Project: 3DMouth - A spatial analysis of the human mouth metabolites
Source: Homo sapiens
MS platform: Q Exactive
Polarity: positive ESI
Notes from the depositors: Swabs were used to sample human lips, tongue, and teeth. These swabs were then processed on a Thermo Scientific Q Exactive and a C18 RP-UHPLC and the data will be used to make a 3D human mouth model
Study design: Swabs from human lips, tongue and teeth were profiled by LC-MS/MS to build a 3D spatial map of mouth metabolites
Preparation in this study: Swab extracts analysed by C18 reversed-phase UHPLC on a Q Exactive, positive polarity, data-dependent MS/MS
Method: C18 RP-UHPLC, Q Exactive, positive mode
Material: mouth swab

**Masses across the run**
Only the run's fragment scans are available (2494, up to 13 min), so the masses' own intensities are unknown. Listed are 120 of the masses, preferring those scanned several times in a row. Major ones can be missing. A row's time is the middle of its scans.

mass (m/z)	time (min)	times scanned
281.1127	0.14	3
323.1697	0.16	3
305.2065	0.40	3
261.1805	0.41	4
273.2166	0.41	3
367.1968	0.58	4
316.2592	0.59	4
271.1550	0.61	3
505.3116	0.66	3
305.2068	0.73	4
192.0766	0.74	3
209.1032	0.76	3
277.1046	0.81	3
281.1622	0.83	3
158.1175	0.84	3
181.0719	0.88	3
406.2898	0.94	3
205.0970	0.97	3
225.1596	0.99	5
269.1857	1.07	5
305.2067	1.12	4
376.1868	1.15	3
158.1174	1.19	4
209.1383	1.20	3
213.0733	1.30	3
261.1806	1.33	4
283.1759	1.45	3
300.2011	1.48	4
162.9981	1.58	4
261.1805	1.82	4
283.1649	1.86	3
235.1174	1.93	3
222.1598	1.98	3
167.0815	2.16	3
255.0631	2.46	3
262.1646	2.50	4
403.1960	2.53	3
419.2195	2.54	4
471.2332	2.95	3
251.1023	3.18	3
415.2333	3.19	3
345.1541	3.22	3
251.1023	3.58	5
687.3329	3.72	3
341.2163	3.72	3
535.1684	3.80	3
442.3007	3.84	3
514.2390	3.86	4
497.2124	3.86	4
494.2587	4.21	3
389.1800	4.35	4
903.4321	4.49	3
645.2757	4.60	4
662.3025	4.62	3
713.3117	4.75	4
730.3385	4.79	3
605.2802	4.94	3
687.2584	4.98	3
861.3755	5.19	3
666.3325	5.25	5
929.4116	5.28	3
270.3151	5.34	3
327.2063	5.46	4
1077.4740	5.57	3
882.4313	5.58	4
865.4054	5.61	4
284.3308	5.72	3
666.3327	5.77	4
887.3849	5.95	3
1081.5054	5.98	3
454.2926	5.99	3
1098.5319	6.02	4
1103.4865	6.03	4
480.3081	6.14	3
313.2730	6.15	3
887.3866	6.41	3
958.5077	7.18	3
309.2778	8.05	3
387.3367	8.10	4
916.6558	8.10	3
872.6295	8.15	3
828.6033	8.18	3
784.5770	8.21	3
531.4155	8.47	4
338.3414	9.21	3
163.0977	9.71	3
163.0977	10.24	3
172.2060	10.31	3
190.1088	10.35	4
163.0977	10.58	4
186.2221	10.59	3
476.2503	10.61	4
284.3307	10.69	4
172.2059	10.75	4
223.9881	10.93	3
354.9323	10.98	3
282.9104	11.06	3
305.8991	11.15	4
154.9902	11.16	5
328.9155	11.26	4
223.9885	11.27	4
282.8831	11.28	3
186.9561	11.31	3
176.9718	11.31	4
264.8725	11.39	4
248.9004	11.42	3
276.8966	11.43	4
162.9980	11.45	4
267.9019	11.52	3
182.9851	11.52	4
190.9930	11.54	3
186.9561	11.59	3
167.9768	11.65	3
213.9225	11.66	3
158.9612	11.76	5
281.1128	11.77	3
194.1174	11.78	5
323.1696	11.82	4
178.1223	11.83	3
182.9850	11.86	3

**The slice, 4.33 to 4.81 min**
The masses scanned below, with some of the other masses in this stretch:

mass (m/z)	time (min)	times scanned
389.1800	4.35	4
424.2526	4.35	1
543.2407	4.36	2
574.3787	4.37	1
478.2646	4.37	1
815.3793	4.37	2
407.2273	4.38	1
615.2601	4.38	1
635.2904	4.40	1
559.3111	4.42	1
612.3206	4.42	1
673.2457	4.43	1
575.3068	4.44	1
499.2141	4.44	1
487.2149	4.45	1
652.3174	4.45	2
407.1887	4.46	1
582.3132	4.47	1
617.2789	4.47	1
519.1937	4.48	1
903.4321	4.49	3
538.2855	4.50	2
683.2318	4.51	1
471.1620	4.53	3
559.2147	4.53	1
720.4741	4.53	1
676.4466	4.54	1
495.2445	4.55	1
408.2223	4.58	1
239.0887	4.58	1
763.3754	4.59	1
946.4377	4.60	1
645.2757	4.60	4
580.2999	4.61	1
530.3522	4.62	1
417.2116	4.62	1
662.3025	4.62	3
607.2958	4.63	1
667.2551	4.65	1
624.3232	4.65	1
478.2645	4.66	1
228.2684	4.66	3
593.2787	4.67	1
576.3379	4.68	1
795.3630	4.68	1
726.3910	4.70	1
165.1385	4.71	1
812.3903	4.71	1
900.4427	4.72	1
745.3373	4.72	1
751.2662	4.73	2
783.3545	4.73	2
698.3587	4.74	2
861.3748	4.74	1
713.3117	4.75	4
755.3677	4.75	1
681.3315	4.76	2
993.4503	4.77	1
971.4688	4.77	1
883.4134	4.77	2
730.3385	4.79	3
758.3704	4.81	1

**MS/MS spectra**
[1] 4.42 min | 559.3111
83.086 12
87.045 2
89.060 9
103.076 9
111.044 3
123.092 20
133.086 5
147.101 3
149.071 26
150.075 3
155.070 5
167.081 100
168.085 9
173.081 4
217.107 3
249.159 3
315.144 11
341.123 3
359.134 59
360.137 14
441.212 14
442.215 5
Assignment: Fragments with one fitting formula: 123.092 C7H11N2+, 103.076 C5H11O2+, 89.060 C4H9O2+, 83.086 C6H11+. No formula scored well. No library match.

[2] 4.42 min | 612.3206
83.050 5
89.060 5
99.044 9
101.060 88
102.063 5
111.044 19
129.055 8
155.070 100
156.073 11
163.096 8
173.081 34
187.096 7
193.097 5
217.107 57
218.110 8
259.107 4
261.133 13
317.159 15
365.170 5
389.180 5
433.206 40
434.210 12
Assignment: Likely formula C27H46O14 ([M+NH4]+, ion C27H50NO14+).
Peak assignments: m/z 83.050 C5H7O+; m/z 89.060 C4H9O2+; m/z 99.044 C5H7O2+; m/z 101.060 C5H9O2+; m/z 111.044 C6H7O2+; m/z 129.055 C6H9O3+; m/z 163.096 C7H15O4+; m/z 173.081 C8H13O4+; m/z 187.096 C9H15O4+; m/z 217.107 C10H17O5+; m/z 261.133 C12H21O6+; m/z 317.159 C15H25O7+; m/z 389.180 C18H29O9+; m/z 433.206 C20H33O10+

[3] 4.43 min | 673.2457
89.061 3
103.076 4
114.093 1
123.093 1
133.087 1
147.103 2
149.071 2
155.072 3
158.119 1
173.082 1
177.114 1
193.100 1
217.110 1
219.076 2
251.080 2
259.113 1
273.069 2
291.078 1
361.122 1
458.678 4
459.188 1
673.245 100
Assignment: Tentative composition C29H46KO15+. Another ion of the same compound would help confirm this.

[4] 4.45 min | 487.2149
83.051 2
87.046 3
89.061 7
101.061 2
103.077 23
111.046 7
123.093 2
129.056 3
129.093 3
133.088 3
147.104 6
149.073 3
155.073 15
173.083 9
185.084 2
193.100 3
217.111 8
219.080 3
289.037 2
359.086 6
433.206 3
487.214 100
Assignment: Ion formula C21H36NaO11+; adduct and structure open. Another ion of the same compound would help confirm this.

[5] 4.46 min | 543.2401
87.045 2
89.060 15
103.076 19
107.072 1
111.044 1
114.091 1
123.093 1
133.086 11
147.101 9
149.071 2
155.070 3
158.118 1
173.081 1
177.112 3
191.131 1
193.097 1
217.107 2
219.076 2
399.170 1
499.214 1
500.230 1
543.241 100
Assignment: Likely formula C24H40O12 ([M+Na]+, ion C24H40NaO12+). Likely class: Carboxylic acids and derivatives. Another ion of the same compound would help confirm this.
Peak assignments: m/z 89.060 C4H9O2+; m/z 103.076 C5H11O2+; m/z 111.044 C6H7O2+; m/z 133.086 C6H13O3+; m/z 147.101 C7H15O3+; m/z 173.081 C8H13O4+; m/z 177.112 C8H17O4+; m/z 217.107 C10H17O5+; m/z 499.214 C22H36NaO11+ (C2H4O lost); m/z 543.241 C24H40NaO12+ precursor

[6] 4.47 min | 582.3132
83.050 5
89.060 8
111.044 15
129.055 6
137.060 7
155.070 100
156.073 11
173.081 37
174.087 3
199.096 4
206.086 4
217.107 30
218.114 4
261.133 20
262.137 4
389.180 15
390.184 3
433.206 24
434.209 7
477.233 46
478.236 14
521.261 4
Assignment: Tentative composition C26H48NO13+.
Peak assignments: m/z 89.060 C4H9O2+; m/z 111.044 C6H7O2+; m/z 129.055 C6H9O3+; m/z 137.060 C8H9O2+; m/z 173.081 C8H13O4+; m/z 217.107 C10H17O5+; m/z 261.133 C12H21O6+; m/z 389.180 C18H29O9+; m/z 433.206 C20H33O10+; m/z 477.233 C22H37O11+; m/z 521.261 C24H41O12+ (C2H7NO lost)

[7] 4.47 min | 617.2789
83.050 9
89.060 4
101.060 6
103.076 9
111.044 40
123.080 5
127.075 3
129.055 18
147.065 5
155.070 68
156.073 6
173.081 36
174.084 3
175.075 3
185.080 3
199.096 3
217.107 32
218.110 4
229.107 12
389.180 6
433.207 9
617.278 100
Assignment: Likely formula C27H46O14 ([M+Na]+, ion C27H46NaO14+). Another ion of the same compound would help confirm this.
Peak assignments: m/z 83.050 C5H7O+; m/z 89.060 C4H9O2+; m/z 101.060 C5H9O2+; m/z 103.076 C5H11O2+; m/z 111.044 C6H7O2+; m/z 123.080 C8H11O+; m/z 127.075 C7H11O2+; m/z 129.055 C6H9O3+; m/z 147.065 C6H11O4+; m/z 173.081 C8H13O4+; m/z 185.080 C9H13O4+; m/z 217.107 C10H17O5+; m/z 229.107 C11H17O5+; m/z 617.278 C27H46NaO14+ precursor

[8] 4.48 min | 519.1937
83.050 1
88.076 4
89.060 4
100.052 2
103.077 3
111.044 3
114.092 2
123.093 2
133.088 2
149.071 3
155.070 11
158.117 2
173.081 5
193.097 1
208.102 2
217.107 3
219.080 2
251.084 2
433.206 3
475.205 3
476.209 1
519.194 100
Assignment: Losses from the precursor: CO2 to 475.205. Fragments with one fitting formula: 114.092 C6H12NO+, 111.044 C6H7O2+, 89.060 C4H9O2+, 88.076 C4H10NO+. No formula scored well. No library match.

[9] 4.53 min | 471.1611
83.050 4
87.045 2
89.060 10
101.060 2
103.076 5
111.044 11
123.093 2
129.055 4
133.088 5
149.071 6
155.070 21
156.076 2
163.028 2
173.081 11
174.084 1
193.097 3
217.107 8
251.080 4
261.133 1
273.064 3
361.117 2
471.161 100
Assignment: Fragments with one fitting formula: 111.044 C6H7O2+, 103.076 C5H11O2+, 101.060 C5H9O2+, 89.060 C4H9O2+, 83.050 C5H7O+. Formula candidates: C20H27N2O11+, score 0.42. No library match.

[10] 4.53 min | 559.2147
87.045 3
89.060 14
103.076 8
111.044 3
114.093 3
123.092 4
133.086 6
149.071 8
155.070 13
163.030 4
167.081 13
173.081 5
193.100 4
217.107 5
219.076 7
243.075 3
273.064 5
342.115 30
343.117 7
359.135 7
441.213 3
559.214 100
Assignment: Likely formula C24H40O12 ([M+K]+, ion C24H40KO12+). Another ion of the same compound would help confirm this.
Peak assignments: m/z 87.045 C4H7O2+; m/z 89.060 C4H9O2+; m/z 103.076 C5H11O2+; m/z 111.044 C6H7O2+; m/z 133.086 C6H13O3+; m/z 173.081 C8H13O4+; m/z 193.100 C10H18KO+; m/z 217.107 C10H17O5+; m/z 359.135 C16H23O9+; m/z 441.213 C22H33O9+; m/z 559.214 C24H40KO12+ precursor

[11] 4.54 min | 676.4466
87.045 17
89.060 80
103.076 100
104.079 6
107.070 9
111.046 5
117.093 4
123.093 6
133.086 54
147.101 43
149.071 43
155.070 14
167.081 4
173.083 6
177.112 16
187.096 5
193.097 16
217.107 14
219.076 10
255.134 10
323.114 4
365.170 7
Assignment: Likely formula C31H62O14 ([M+NH4]+, ion C31H66NO14+).
Peak assignments: m/z 87.045 C4H7O2+; m/z 89.060 C4H9O2+; m/z 103.076 C5H11O2+; m/z 107.070 C4H11O3+; m/z 133.086 C6H13O3+; m/z 147.101 C7H15O3+; m/z 177.112 C8H17O4+; m/z 187.096 C9H15O4+; m/z 217.107 C10H17O5+; m/z 323.114 C16H19O7+

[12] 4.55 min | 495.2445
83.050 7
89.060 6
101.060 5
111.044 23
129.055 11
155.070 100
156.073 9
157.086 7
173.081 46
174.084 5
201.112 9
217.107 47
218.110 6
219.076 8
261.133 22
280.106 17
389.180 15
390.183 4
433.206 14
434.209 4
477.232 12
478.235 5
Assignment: Fragments with one fitting formula: 89.060 C4H9O2+, 83.050 C5H7O+. No formula scored well. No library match.

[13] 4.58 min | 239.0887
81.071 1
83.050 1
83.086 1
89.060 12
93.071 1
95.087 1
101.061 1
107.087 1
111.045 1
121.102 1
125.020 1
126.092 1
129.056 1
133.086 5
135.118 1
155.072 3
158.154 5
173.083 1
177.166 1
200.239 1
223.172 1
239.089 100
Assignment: Tentative composition C10H16NaO5+.
Peak assignments: m/z 83.050 C5H7O+; m/z 83.086 C6H11+; m/z 89.060 C4H9O2+; m/z 93.071 C7H9+; m/z 95.087 C7H11+; m/z 101.061 C5H9O2+; m/z 121.102 C9H13+; m/z 133.086 C6H13O3+; m/z 239.089 C10H16NaO5+ precursor

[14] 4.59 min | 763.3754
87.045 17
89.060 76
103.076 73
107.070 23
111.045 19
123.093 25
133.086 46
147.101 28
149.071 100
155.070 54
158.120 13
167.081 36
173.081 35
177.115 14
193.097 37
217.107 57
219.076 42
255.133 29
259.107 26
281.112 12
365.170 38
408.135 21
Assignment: Fragments with one fitting formula: 107.070 C4H11O3+, 103.076 C5H11O2+, 89.060 C4H9O2+, 87.045 C4H7O2+. No formula scored well. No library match.

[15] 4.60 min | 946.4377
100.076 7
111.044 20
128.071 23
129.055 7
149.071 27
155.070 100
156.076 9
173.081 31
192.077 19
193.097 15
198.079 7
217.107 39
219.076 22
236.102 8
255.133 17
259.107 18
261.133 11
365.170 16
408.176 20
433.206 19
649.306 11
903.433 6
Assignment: Fragments with one fitting formula: 100.076 C5H10NO+. No formula scored well. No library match.

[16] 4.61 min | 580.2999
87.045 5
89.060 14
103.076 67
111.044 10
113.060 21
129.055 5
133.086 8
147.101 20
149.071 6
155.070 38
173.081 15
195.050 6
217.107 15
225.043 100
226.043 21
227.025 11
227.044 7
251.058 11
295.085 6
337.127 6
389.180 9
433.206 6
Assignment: Fragments with one fitting formula: 111.044 C6H7O2+, 103.076 C5H11O2+, 89.060 C4H9O2+. No formula scored well. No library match.

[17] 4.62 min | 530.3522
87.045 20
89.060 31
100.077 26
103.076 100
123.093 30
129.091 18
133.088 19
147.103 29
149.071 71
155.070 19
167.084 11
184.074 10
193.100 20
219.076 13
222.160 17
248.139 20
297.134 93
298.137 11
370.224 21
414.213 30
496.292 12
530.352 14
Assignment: Ion formula C24H52NO11+; adduct and structure open. This scan alone may not settle the call.

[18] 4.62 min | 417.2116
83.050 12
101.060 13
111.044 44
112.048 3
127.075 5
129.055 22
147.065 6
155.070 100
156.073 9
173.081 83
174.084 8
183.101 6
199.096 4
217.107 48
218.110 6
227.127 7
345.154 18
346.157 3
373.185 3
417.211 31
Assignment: Likely formula C20H32O9 ([M+H]+, ion C20H33O9+).
Peak assignments: m/z 83.050 C5H7O+; m/z 101.060 C5H9O2+; m/z 111.044 C6H7O2+; m/z 127.075 C7H11O2+; m/z 129.055 C6H9O3+; m/z 147.065 C6H11O4+; m/z 173.081 C8H13O4+; m/z 183.101 C10H15O3+; m/z 217.107 C10H17O5+; m/z 227.127 C12H19O4+; m/z 345.154 C16H25O8+ (C4H8O lost); m/z 417.211 C20H33O9+ precursor
Chance of each structure for C20H32O9 [M+H]+: O=C1CCCCC(=O)OCCOCCOC(=O)CCCCC(=O)OCCCCO1 (in silico), p=0.12; CC1CCOC(=O)CCCCC(=O)OCCOCCOC(=O)CCCCC(=O)O1 (in silico), p=0.03; other, p=0.85

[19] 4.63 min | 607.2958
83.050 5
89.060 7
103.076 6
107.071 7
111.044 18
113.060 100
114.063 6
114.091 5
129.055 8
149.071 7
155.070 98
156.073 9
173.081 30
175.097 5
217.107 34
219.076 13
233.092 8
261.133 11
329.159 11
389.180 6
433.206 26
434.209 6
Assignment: Fragments with one fitting formula: 107.071 C4H11O3+, 103.076 C5H11O2+, 89.060 C4H9O2+, 83.050 C5H7O+. No formula scored well. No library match.

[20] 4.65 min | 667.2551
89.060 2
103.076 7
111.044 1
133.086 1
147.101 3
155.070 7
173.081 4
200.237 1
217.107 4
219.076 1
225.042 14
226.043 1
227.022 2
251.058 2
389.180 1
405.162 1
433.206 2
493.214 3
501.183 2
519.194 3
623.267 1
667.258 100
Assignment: Fragments with one fitting formula: 103.076 C5H11O2+, 89.060 C4H9O2+. No formula scored well. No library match.

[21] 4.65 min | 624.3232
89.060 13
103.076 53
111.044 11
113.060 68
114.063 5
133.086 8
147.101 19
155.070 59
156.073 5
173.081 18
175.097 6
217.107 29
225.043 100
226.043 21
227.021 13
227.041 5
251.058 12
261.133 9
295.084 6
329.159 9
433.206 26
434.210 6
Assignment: Fragments with one fitting formula: 103.076 C5H11O2+, 89.060 C4H9O2+. No formula scored well. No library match.

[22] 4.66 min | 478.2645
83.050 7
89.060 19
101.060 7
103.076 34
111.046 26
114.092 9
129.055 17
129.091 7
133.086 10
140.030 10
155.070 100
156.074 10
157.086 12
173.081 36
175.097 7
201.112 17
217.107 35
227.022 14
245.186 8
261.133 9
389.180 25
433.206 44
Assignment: Likely formula C22H36O10 ([M+NH4]+, ion C22H40NO10+). This scan alone may not settle the call.
Peak assignments: m/z 83.050 C5H7O+; m/z 89.060 C4H9O2+; m/z 101.060 C5H9O2+; m/z 103.076 C5H11O2+; m/z 129.055 C6H9O3+; m/z 129.091 C7H13O2+; m/z 133.086 C6H13O3+; m/z 157.086 C8H13O3+; m/z 173.081 C8H13O4+; m/z 175.097 C8H15O4+; m/z 201.112 C10H17O4+; m/z 217.107 C10H17O5+; m/z 261.133 C12H21O6+; m/z 389.180 C18H29O9+ (C4H11NO lost); m/z 433.206 C20H33O10+ (C2H7N lost)

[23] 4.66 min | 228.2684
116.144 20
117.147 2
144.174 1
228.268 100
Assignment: Ion formula C15H34N+; adduct and structure open. Likely class: Organonitrogen compounds.
Peak assignments: m/z 116.144 C7H18N+; m/z 228.268 C15H34N+ precursor

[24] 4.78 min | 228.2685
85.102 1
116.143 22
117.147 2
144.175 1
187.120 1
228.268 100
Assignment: Ion formula C15H34N+; adduct and structure open. Likely class: Organonitrogen compounds.
Peak assignments: m/z 116.143 C7H18N+; m/z 228.268 C15H34N+ precursor

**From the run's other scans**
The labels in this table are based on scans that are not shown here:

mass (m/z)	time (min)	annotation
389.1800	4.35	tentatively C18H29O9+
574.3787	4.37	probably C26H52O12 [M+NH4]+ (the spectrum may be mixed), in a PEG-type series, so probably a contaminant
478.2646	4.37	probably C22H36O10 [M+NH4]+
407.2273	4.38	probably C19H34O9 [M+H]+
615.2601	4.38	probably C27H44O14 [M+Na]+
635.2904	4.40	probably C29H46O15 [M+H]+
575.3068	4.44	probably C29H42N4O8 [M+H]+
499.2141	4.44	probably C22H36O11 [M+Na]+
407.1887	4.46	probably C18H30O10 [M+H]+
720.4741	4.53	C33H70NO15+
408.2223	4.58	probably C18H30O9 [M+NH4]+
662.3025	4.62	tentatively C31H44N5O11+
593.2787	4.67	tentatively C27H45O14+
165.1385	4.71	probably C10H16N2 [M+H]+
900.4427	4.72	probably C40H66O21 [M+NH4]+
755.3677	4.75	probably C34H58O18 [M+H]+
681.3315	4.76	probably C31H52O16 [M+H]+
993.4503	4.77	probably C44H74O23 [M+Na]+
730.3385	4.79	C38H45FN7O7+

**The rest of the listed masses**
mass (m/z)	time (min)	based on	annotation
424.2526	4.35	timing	probably [M+NH4]+ of the molecule that gives 407.2273 (C19H34O9)
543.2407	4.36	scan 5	probably C24H40O12 [M+Na]+
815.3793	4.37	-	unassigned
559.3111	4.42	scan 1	unassigned
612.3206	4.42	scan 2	probably C27H46O14 [M+NH4]+
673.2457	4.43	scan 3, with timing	probably [M+K]+ of the molecule that gives 635.2904 (C29H46O15)
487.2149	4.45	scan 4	probably C21H36NaO11+
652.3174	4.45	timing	probably [M+NH4]+ of the molecule that gives 635.2904 (C29H46O15)
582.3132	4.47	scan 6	tentatively C26H48NO13+
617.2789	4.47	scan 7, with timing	probably C27H46O14 [M+Na]+, though it may just be [M+H-H2O]+ of the molecule that gives 635.2904 (C29H46O15)
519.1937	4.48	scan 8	unassigned
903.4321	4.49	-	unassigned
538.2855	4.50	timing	probably [M+NH4]+ of the molecule that gives 559.2147 (C24H40O12)
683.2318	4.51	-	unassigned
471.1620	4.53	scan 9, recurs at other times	unassigned (perhaps background, or a peak's tail)
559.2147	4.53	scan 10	probably C24H40O12 [M+K]+
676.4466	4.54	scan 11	probably C31H62O14 [M+NH4]+
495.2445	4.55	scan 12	unassigned
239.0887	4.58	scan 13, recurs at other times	tentatively C10H16NaO5+ (perhaps background, or a peak's tail)
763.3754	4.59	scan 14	unassigned
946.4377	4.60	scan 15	unassigned
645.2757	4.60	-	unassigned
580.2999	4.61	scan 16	unassigned
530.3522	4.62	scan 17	probably C24H52NO11+, in a PEG-type series, so probably a contaminant
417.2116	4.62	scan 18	probably C20H32O9 [M+H]+
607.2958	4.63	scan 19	unassigned
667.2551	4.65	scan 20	unassigned
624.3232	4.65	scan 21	unassigned
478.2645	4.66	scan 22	probably C22H36O10 [M+NH4]+
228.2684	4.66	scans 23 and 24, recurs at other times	C15H34N+ (perhaps background, or a peak's tail)
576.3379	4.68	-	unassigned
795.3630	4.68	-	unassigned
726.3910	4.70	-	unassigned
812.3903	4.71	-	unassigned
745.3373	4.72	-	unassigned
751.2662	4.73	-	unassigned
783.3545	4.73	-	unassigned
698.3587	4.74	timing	probably [M+NH4]+ of the molecule that gives 681.3315 (C31H52O16)
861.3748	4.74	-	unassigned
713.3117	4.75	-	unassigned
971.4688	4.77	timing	probably [M+H]+ of the molecule that gives 993.4503 (C44H74O23)
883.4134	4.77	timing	probably [M+H]+ of the molecule that gives 900.4427 (C40H66O21)
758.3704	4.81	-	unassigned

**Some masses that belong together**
- At 4.38 min, 2 masses probably come from one molecule, C19H34O9: 407.2273 [M+H]+ and 424.2526 [M+NH4]+.
- At 4.40 min, 3 masses probably come from one molecule, C29H46O15: 635.2904 [M+H]+, 652.3174 [M+NH4]+ and 673.2457 [M+K]+.
- At 4.53 min, 2 masses probably come from one molecule, C24H40O12: 559.2147 [M+K]+ and 538.2855 [M+NH4]+.
- At 4.72 min, 2 masses probably come from one molecule, C40H66O21: 900.4427 [M+NH4]+ and 883.4134 [M+H]+.
- At 4.76 min, 2 masses probably come from one molecule, C31H52O16: 681.3315 [M+H]+ and 698.3587 [M+NH4]+.
- At 4.77 min, 2 masses probably come from one molecule, C44H74O23: 993.4503 [M+Na]+ and 971.4688 [M+H]+.